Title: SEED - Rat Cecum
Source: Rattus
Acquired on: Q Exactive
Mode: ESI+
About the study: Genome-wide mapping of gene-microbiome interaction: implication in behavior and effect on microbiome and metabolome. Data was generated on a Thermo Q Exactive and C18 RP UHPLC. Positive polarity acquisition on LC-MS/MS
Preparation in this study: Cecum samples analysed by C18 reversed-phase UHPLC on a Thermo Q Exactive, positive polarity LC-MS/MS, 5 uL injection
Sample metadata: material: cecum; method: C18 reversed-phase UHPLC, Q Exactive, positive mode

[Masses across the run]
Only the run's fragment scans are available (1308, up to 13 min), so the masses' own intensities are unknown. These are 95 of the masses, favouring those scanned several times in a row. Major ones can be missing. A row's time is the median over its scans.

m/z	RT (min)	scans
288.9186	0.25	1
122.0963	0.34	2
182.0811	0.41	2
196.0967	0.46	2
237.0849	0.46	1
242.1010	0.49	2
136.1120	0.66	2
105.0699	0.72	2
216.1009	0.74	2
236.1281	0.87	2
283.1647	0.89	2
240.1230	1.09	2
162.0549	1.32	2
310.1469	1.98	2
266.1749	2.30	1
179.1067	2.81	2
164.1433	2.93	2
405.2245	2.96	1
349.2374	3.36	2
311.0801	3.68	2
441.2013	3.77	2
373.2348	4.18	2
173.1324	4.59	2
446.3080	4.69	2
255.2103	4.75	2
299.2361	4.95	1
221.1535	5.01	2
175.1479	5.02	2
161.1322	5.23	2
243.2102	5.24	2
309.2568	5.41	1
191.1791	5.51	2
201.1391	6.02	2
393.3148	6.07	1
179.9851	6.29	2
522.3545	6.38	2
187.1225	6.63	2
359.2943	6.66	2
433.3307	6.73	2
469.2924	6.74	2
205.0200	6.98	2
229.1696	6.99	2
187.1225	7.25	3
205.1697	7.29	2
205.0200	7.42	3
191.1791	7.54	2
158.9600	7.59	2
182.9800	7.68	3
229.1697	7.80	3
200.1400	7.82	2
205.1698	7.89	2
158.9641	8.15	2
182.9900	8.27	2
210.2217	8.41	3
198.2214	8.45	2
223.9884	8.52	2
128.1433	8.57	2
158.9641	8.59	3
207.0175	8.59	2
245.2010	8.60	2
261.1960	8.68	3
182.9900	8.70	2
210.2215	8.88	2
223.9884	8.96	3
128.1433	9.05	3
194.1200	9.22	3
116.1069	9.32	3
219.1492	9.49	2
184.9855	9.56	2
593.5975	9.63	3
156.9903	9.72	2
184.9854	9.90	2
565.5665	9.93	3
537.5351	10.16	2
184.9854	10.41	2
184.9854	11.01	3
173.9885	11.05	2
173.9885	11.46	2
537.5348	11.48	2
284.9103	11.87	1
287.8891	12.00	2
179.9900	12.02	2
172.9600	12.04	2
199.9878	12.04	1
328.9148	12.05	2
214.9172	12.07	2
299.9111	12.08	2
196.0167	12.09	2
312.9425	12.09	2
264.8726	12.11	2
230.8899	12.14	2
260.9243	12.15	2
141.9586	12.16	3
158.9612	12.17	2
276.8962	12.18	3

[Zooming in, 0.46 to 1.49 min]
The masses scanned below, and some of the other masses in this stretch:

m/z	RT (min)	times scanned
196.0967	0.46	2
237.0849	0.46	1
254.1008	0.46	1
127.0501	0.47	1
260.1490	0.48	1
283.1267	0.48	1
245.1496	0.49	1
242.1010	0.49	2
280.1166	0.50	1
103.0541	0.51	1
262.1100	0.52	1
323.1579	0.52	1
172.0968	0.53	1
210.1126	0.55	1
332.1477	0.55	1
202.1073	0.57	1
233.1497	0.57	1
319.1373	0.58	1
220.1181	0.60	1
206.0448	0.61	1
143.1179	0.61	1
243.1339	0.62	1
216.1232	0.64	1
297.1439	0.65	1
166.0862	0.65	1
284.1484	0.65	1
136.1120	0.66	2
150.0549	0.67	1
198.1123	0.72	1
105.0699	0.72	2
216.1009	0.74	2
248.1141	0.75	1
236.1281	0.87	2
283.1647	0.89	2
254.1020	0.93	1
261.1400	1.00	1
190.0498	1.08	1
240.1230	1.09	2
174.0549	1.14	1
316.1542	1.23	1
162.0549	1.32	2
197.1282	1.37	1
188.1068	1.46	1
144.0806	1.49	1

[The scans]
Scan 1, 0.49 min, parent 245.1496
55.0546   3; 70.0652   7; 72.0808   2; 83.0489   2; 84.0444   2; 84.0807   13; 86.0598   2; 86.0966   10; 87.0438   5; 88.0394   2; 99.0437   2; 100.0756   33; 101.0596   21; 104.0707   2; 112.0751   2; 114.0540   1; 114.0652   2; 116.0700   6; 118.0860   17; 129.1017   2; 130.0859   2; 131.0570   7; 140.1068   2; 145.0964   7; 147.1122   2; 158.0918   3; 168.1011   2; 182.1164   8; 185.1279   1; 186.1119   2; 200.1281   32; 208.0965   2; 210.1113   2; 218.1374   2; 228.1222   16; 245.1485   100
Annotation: Ion formula C11H21N2O4+; adduct and structure open. Confidence 1.00. Class: Carboxylic acids and derivatives.
Annotated peaks:
245.1485 C11H21N2O4+ (precursor)
228.1222 C11H18NO4+ loss of NH3
210.1113 C11H16NO3+ loss of H2O + NH3
200.1281 C10H18NO3+ loss of CH3NO
186.1119 C9H16NO3+ loss of C2H5NO
185.1279 C9H17N2O2+ loss of C2H4O2
182.1164 C10H16NO2+ loss of CH5NO2
168.1011 C9H14NO2+ loss of C2H7NO2
147.1122 C6H15N2O2+ loss of C5H6O2
145.0964 C6H13N2O2+ loss of C5H8O2
140.1068 C8H14NO+ loss of C3H7NO3
130.0859 C6H12NO2+ loss of C5H9NO2
129.1017 C6H13N2O+ loss of C5H8O3
118.0860 C5H12NO2+ loss of C6H9NO2
116.0700 C5H10NO2+ loss of C6H11NO2
114.0540 C5H8NO2+ loss of C6H13NO2
112.0751 C6H10NO+ loss of C5H11NO3
104.0707 C4H10NO2+ loss of C7H11NO2
101.0596 C5H9O2+ loss of C6H12N2O2
100.0756 C5H10NO+ loss of C6H11NO3
99.0437 C5H7O2+ loss of C6H14N2O2
88.0394 C3H6NO2+ loss of C8H15NO2
87.0438 C4H7O2+ loss of C7H14N2O2
86.0966 C5H12N+ loss of C6H9NO4
86.0598 C4H8NO+ loss of C7H13NO3
84.0807 C5H10N+ loss of C6H11NO4
84.0444 C4H6NO+ loss of C7H15NO3
83.0489 C5H7O+ loss of C6H14N2O3
72.0808 C4H10N+ loss of C7H11NO4
70.0652 C4H8N+ loss of C7H13NO4
55.0546 C4H7+ loss of C7H14N2O4

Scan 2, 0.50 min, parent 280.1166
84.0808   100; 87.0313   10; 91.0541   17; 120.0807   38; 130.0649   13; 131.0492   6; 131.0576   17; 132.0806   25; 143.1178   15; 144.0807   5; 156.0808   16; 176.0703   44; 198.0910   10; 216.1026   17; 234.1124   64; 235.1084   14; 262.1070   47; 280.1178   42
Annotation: Ion formula C14H18NO5+; adduct and structure open. Confidence 0.93.
Annotated peaks:
280.1178 C14H18NO5+ (precursor)
262.1070 C14H16NO4+ loss of H2O
234.1124 C13H16NO3+ loss of CH2O2
216.1026 C13H14NO2+ loss of CH2O2 + H2O
198.0910 C13H12NO+
176.0703 C10H10NO2+ loss of C4H8O3
156.0808 C11H10N+ loss of C3H8O5
144.0807 C10H10N+ loss of C4H8O5
132.0806 C9H10N+ loss of C5H8O5
131.0492 C9H7O+ loss of C5H11NO4
130.0649 C9H8N+ loss of C5H10O5
120.0807 C8H10N+ loss of C6H8O5
91.0541 C7H7+ loss of C7H11NO5
84.0808 C5H10N+ loss of C9H8O5

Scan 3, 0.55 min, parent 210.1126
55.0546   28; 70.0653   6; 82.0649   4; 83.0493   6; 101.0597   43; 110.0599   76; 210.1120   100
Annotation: Ion formula C11H16NO3+; adduct and structure open. Confidence 0.99.
Candidates for C11H15NO3 [M+H]+, with the chance of each:
6% 5-(4-methyl-2-oxo-1-pyridinyl)pentanoic acid, Cc1ccn(CCCCC(=O)O)c(=O)c1
4% 5-(3-methyl-2-oxo-1-pyridinyl)pentanoic acid, Cc1cccn(CCCCC(=O)O)c1=O
90% other
Annotated peaks:
210.1120 C11H16NO3+ (precursor)
110.0599 C6H8NO+ loss of C5H8O2
101.0597 C5H9O2+ loss of C6H7NO
83.0493 C5H7O+ loss of C6H9NO2
82.0649 C5H8N+ loss of C6H8O3
70.0653 C4H8N+ loss of C7H8O3
55.0546 C4H7+ loss of C7H9NO3

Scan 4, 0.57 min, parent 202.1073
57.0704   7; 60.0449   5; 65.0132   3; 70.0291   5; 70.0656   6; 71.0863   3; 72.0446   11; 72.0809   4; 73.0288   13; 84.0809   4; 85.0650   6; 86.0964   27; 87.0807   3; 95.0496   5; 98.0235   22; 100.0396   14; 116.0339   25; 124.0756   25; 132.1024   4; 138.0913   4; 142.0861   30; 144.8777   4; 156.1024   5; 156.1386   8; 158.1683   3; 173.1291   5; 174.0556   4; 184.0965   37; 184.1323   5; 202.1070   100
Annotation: Ion formula C9H16NO4+; adduct and structure open. Confidence 1.00. Class: Organooxygen compounds.
Annotated peaks:
202.1070 C9H16NO4+ (precursor)
184.0965 C9H14NO3+ loss of H2O
156.1024 C8H14NO2+ loss of CH2O2
142.0861 C7H12NO2+ loss of C2H4O2
138.0913 C8H12NO+ loss of CH2O2 + H2O
132.1024 C6H14NO2+ loss of C3H2O2
124.0756 C7H10NO+ loss of C2H6O3
116.0339 C4H6NO3+ loss of C5H10O
100.0396 C4H6NO2+ loss of C5H10O2
98.0235 C4H4NO2+ loss of C5H12O2
95.0496 C6H7O+ loss of C3H9NO3
87.0807 C5H11O+ loss of C4H5NO3
86.0964 C5H12N+ loss of C4H4O4
85.0650 C5H9O+ loss of C4H7NO3
84.0809 C5H10N+ loss of C4H6O4
73.0288 C3H5O2+ loss of C6H11NO2
72.0809 C4H10N+ loss of C5H6O4
72.0446 C3H6NO+ loss of C6H10O3
71.0863 C5H11+ loss of C4H5NO4
70.0656 C4H8N+ loss of C5H8O4
70.0291 C3H4NO+ loss of C6H12O3
60.0449 C2H6NO+ loss of C7H10O3
57.0704 C4H9+ loss of C5H7NO4

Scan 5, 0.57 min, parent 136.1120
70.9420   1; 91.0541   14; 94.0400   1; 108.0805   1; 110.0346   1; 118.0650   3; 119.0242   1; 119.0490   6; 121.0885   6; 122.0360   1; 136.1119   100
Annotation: Ion formula C9H14N+; adduct and structure open. Confidence 1.00.
Annotated peaks:
136.1119 C9H14N+ (precursor)
121.0885 C8H11N+•
108.0805 C7H10N+ loss of C2H4
91.0541 C7H7+ loss of C2H7N

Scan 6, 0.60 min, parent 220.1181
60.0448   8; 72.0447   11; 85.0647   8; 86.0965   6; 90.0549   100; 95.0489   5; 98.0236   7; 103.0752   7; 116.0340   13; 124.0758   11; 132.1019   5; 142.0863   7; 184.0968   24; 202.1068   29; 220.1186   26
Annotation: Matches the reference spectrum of pantothenic acid. Formula C9H17NO5, ion [M+H]+, structure CC(C)(CO)C(O)C(=O)NCCC(=O)O.
Annotated peaks:
220.1186 C9H18NO5+ (precursor)
202.1068 C9H16NO4+ loss of H2O
184.0968 C9H14NO3+ loss of 2 H2O
142.0863 C7H12NO2+ loss of C2H6O3
124.0758 C7H10NO+
116.0340 C4H6NO3+ (*C(=O)NCCC(=O)O)
103.0752 C5H11O2+ (*C(O)C(C)(C)CO)
98.0236 C4H4NO2+
95.0489 C6H7O+
90.0549 C3H8NO2+ loss of C6H10O3
86.0965 C5H12N+ loss of C4H6O5
85.0647 C5H9O+ loss of C4H9NO4
72.0447 C3H6NO+ loss of C6H12O4

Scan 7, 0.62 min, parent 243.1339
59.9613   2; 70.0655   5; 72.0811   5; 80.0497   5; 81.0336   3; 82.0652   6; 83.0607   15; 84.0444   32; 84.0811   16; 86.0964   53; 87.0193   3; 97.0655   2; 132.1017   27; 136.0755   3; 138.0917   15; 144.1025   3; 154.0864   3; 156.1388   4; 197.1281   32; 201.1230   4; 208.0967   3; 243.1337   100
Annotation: Level 3: related to the [M+H]+ ion of Pyroglutamylvaline, CC(C)C(NC(=O)C1CCC(=O)N1)C(=O)O, with +CH2 (+14.0157 Da). Formula C11H18N2O4, [M+H]+. The formula is firmer than the structure.
Annotated peaks:
243.1337 C11H19N2O4+ (precursor)
197.1281 C10H17N2O2+ loss of CH2O2
138.0917 C8H12NO+ loss of C3H7NO3
132.1017 C6H14NO2+ loss of C5H5NO2
86.0964 C5H12N+ loss of C6H7NO4
84.0811 C5H10N+ loss of C6H9NO4
84.0444 C4H6NO+ loss of C7H13NO3
72.0811 C4H10N+ loss of C7H9NO4
70.0655 C4H8N+ loss of C7H11NO4

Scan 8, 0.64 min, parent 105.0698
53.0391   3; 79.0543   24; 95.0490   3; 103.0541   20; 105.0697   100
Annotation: Ion formula C8H9+; adduct and structure open. Possibly formed in the source. Confidence 1.00.
Annotated peaks:
105.0697 C8H9+ (precursor)
79.0543 C6H7+ loss of C2H2
53.0391 C4H5+ loss of C4H4

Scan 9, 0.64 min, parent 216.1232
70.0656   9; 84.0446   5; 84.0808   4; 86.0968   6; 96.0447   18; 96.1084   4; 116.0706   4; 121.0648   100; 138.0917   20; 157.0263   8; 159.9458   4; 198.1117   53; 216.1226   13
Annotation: Likely formula C10H17NO4 ([M+H]+, ion C10H18NO4+). Confidence 0.85.
Annotated peaks:
216.1226 C10H18NO4+ (precursor)
198.1117 C10H16NO3+ loss of H2O
138.0917 C8H12NO+ loss of C2H6O3
121.0648 C8H9O+
116.0706 C5H10NO2+ loss of C5H8O2
96.0447 C5H6NO+ loss of C5H12O3
86.0968 C5H12N+ loss of C5H6O4
84.0808 C5H10N+ loss of C5H8O4
84.0446 C4H6NO+ loss of C6H12O3
70.0656 C4H8N+ loss of C6H10O4

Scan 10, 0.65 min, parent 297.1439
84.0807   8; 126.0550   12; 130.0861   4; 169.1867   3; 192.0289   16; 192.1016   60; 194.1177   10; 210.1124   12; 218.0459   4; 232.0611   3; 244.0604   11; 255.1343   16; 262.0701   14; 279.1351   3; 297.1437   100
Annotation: Likely formula C14H20N2O5 ([M+H]+, ion C14H21N2O5+). Confidence 0.93. Class: Carboxylic acids and derivatives.
Candidates for C14H20N2O5 [M+H]+, with the chance of each:
5% CC(=O)NC(CCCCn1cc(O)c(=O)cc1C)C(=O)O (in silico)
5% CC(=O)NC(CCCCNCC(=O)c1ccco1)C(=O)O (in silico)
90% other
Annotated peaks:
297.1437 C14H21N2O5+ (precursor)
255.1343 C12H19N2O4+ loss of C2H2O
210.1124 C11H16NO3+ loss of C3H5NO2
194.1177 C11H16NO2+ loss of C3H5NO3
192.1016 C11H14NO2+ loss of C3H7NO3
130.0861 C6H12NO2+ loss of C8H9NO3
126.0550 C6H8NO2+ loss of C8H13NO3
84.0807 C5H10N+

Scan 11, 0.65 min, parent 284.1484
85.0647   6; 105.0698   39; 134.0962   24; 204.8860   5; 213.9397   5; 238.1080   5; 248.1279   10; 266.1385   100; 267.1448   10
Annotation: Likely formula C14H21NO5 ([M+H]+, ion C14H22NO5+). Confidence 0.98.
Candidates for C14H21NO5 [M+H]+, with the chance of each:
14% 3,4,5,6-tetrahydroxy-2-(2-phenylethylamino)hexanal, O=CC(NCCc1ccccc1)C(O)C(O)C(O)CO
5% OCC1OC(O)(CNCCc2ccccc2)C(O)C1O (in silico)
5% OC1COC(O)(CNCCc2ccccc2)C(O)C1O (in silico)
3% OCC1(O)OC(CNCCc2ccccc2)C(O)C1O
73% other
Annotated peaks:
266.1385 C14H20NO4+ loss of H2O
248.1279 C14H18NO3+ loss of 2 H2O
238.1080 C12H16NO4+ loss of C2H6O
134.0962 C9H12N+ loss of C5H10O5
105.0698 C8H9+ loss of C6H13NO5
85.0647 C5H9O+ loss of C9H13NO4

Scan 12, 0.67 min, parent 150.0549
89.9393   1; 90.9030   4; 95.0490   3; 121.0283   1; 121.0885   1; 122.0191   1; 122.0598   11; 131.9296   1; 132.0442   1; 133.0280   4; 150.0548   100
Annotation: Ion formula C8H8NO2+; adduct and structure open. Confidence 1.00.
Annotated peaks:
150.0548 C8H8NO2+ (precursor)
133.0280 C8H5O2+ loss of NH3
132.0442 C8H6NO+ loss of H2O
122.0598 C7H8NO+ loss of CO
121.0283 C7H5O2+ loss of CH3N
95.0490 C6H7O+ loss of C2HNO

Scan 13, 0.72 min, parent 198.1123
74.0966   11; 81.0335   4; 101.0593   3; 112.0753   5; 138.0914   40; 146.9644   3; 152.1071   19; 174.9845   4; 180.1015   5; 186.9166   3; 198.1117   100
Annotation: Appears at about the same time as scan 9, and together they fit one molecule, C10H17NO4, as [M+H]+ there and [M+H-H2O]+ here. The ion is then C10H16NO3+.
Annotated peaks:
198.1117 C10H16NO3+ (precursor)
180.1015 C10H14NO2+ loss of H2O
152.1071 C9H14NO+ loss of CH2O2
138.0914 C8H12NO+ loss of C2H4O2
112.0753 C6H10NO+ loss of C4H6O2
101.0593 C5H9O2+ loss of C5H7NO
81.0335 C5H5O+ loss of C5H11NO2
74.0966 C4H12N+ loss of C6H4O3

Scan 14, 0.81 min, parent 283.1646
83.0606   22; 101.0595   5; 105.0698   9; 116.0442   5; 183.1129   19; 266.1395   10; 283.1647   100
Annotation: Best ion formula, uncertain: C14H23N2O4+. Confidence 0.79.
Annotated peaks:
283.1647 C14H23N2O4+ (precursor)
266.1395 C14H20NO4+ loss of NH3
183.1129 C9H15N2O2+ loss of C5H8O2
105.0698 C8H9+ loss of C6H14N2O4
101.0595 C5H9O2+ loss of C9H14N2O2
83.0606 C4H7N2+

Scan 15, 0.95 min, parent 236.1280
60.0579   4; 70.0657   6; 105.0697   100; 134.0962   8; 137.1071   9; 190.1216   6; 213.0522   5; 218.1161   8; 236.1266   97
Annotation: Ion formula C13H18NO3+; adduct and structure open. Confidence 0.99.
Annotated peaks:
236.1266 C13H18NO3+ (precursor)
190.1216 C12H16NO+ loss of CH2O2
134.0962 C9H12N+ loss of C4H6O3
105.0697 C8H9+ loss of C5H9NO3
70.0657 C4H8N+ loss of C9H10O3

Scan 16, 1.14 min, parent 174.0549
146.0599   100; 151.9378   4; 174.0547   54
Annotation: Ion formula C10H8NO2+; adduct and structure open. Confidence 1.00.
Candidates, with the chance of each:
26% (2-oxo-2,3-dihydro-1H-indol-3-yl)acetic acid, O=C(O)CC1C(O)=Nc2ccccc21 as [M+H-H2O]+
4% N-Phenylmaleimide, O=C1C=CC(=O)N1c1ccccc1 as [M+H]+
70% other
Annotated peaks:
174.0547 C10H8NO2+ (precursor)
146.0599 C9H8NO+ loss of CO

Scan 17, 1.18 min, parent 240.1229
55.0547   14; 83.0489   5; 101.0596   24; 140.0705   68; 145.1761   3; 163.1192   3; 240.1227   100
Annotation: Ion formula C12H18NO4+; adduct and structure open. Confidence 0.99.
Candidates for C12H17NO4 [M+H]+, with the chance of each:
17% CCc1c(O)c(=O)ccn1CCCCC(=O)O (in silico)
83% other
Annotated peaks:
240.1227 C12H18NO4+ (precursor)
140.0705 C7H10NO2+ loss of C5H8O2
101.0596 C5H9O2+ loss of C7H9NO2
83.0489 C5H7O+ loss of C7H11NO3
55.0547 C4H7+ loss of C8H11NO4

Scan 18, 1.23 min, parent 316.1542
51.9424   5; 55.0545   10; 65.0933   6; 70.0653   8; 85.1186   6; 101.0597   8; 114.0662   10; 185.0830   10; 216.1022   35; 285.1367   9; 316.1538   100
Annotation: Best ion formula, uncertain: C18H22NO4+. Confidence 0.81.
Annotated peaks:
316.1538 C18H22NO4+ (precursor)
285.1367 C17H19NO3+•
216.1022 C13H14NO2+ loss of C5H8O2
185.0830 C12H11NO+•
101.0597 C5H9O2+
70.0653 C4H8N+
55.0545 C4H7+

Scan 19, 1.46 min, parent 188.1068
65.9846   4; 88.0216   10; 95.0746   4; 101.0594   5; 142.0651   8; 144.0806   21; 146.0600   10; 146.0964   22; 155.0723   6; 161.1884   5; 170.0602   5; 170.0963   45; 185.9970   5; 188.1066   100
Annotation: Ion formula C12H14NO+; adduct and structure open. Confidence 1.00.
Annotated peaks:
188.1066 C12H14NO+ (precursor)
170.0963 C12H12N+ loss of H2O
155.0723 C11H9N+•
146.0964 C10H12N+ loss of C2H2O
146.0600 C9H8NO+ loss of C3H6
144.0806 C10H10N+ loss of C2H4O
142.0651 C10H8N+ loss of C2H6O

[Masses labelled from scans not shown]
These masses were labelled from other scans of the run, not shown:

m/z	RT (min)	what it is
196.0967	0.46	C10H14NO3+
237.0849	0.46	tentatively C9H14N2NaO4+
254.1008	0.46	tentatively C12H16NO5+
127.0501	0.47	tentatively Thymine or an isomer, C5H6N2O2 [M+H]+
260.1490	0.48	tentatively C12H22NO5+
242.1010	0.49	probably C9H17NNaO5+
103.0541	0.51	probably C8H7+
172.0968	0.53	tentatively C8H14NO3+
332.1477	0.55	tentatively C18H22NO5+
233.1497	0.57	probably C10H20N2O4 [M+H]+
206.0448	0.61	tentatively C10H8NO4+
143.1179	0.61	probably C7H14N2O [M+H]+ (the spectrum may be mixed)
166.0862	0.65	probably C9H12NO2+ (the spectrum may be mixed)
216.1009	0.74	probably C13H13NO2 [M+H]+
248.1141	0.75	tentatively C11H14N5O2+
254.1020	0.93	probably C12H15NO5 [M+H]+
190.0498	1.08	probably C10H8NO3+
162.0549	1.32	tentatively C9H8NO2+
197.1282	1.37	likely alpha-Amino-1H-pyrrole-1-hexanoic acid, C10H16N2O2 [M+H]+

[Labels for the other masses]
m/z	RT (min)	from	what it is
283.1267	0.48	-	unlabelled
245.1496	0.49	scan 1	C11H21N2O4+
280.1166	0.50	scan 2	C14H18NO5+
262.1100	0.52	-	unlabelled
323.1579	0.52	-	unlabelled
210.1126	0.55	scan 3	C11H16NO3+
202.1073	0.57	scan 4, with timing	probably [M+H-H2O]+ of the molecule that gives 220.1181 (putatively pantothenic acid)
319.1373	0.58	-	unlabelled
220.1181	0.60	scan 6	putatively pantothenic acid, C9H17NO5 [M+H]+
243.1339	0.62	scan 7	probably C11H18N2O4 [M+H]+
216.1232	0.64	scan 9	probably C10H17NO4 [M+H]+
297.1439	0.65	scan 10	probably C14H20N2O5 [M+H]+
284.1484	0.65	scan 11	probably C14H21NO5 [M+H]+
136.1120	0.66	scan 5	C9H14N+
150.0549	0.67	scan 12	C8H8NO2+
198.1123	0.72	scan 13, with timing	probably [M+H-H2O]+ of the molecule that gives 216.1232 (C10H17NO4)
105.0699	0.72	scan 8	C8H9+
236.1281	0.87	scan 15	C13H18NO3+
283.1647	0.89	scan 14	tentatively C14H23N2O4+
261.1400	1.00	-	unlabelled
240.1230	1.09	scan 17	C12H18NO4+
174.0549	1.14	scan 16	C10H8NO2+
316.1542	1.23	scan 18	tentatively C18H22NO4+
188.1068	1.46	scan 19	C12H14NO+
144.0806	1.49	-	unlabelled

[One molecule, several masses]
- At 0.60 min, 2 masses probably come from one molecule, putatively pantothenic acid (C9H17NO5): 220.1181 [M+H]+ and 202.1073 [M+H-H2O]+.
- At 0.64 min, 2 masses probably come from one molecule, C10H17NO4: 216.1232 [M+H]+ and 198.1123 [M+H-H2O]+.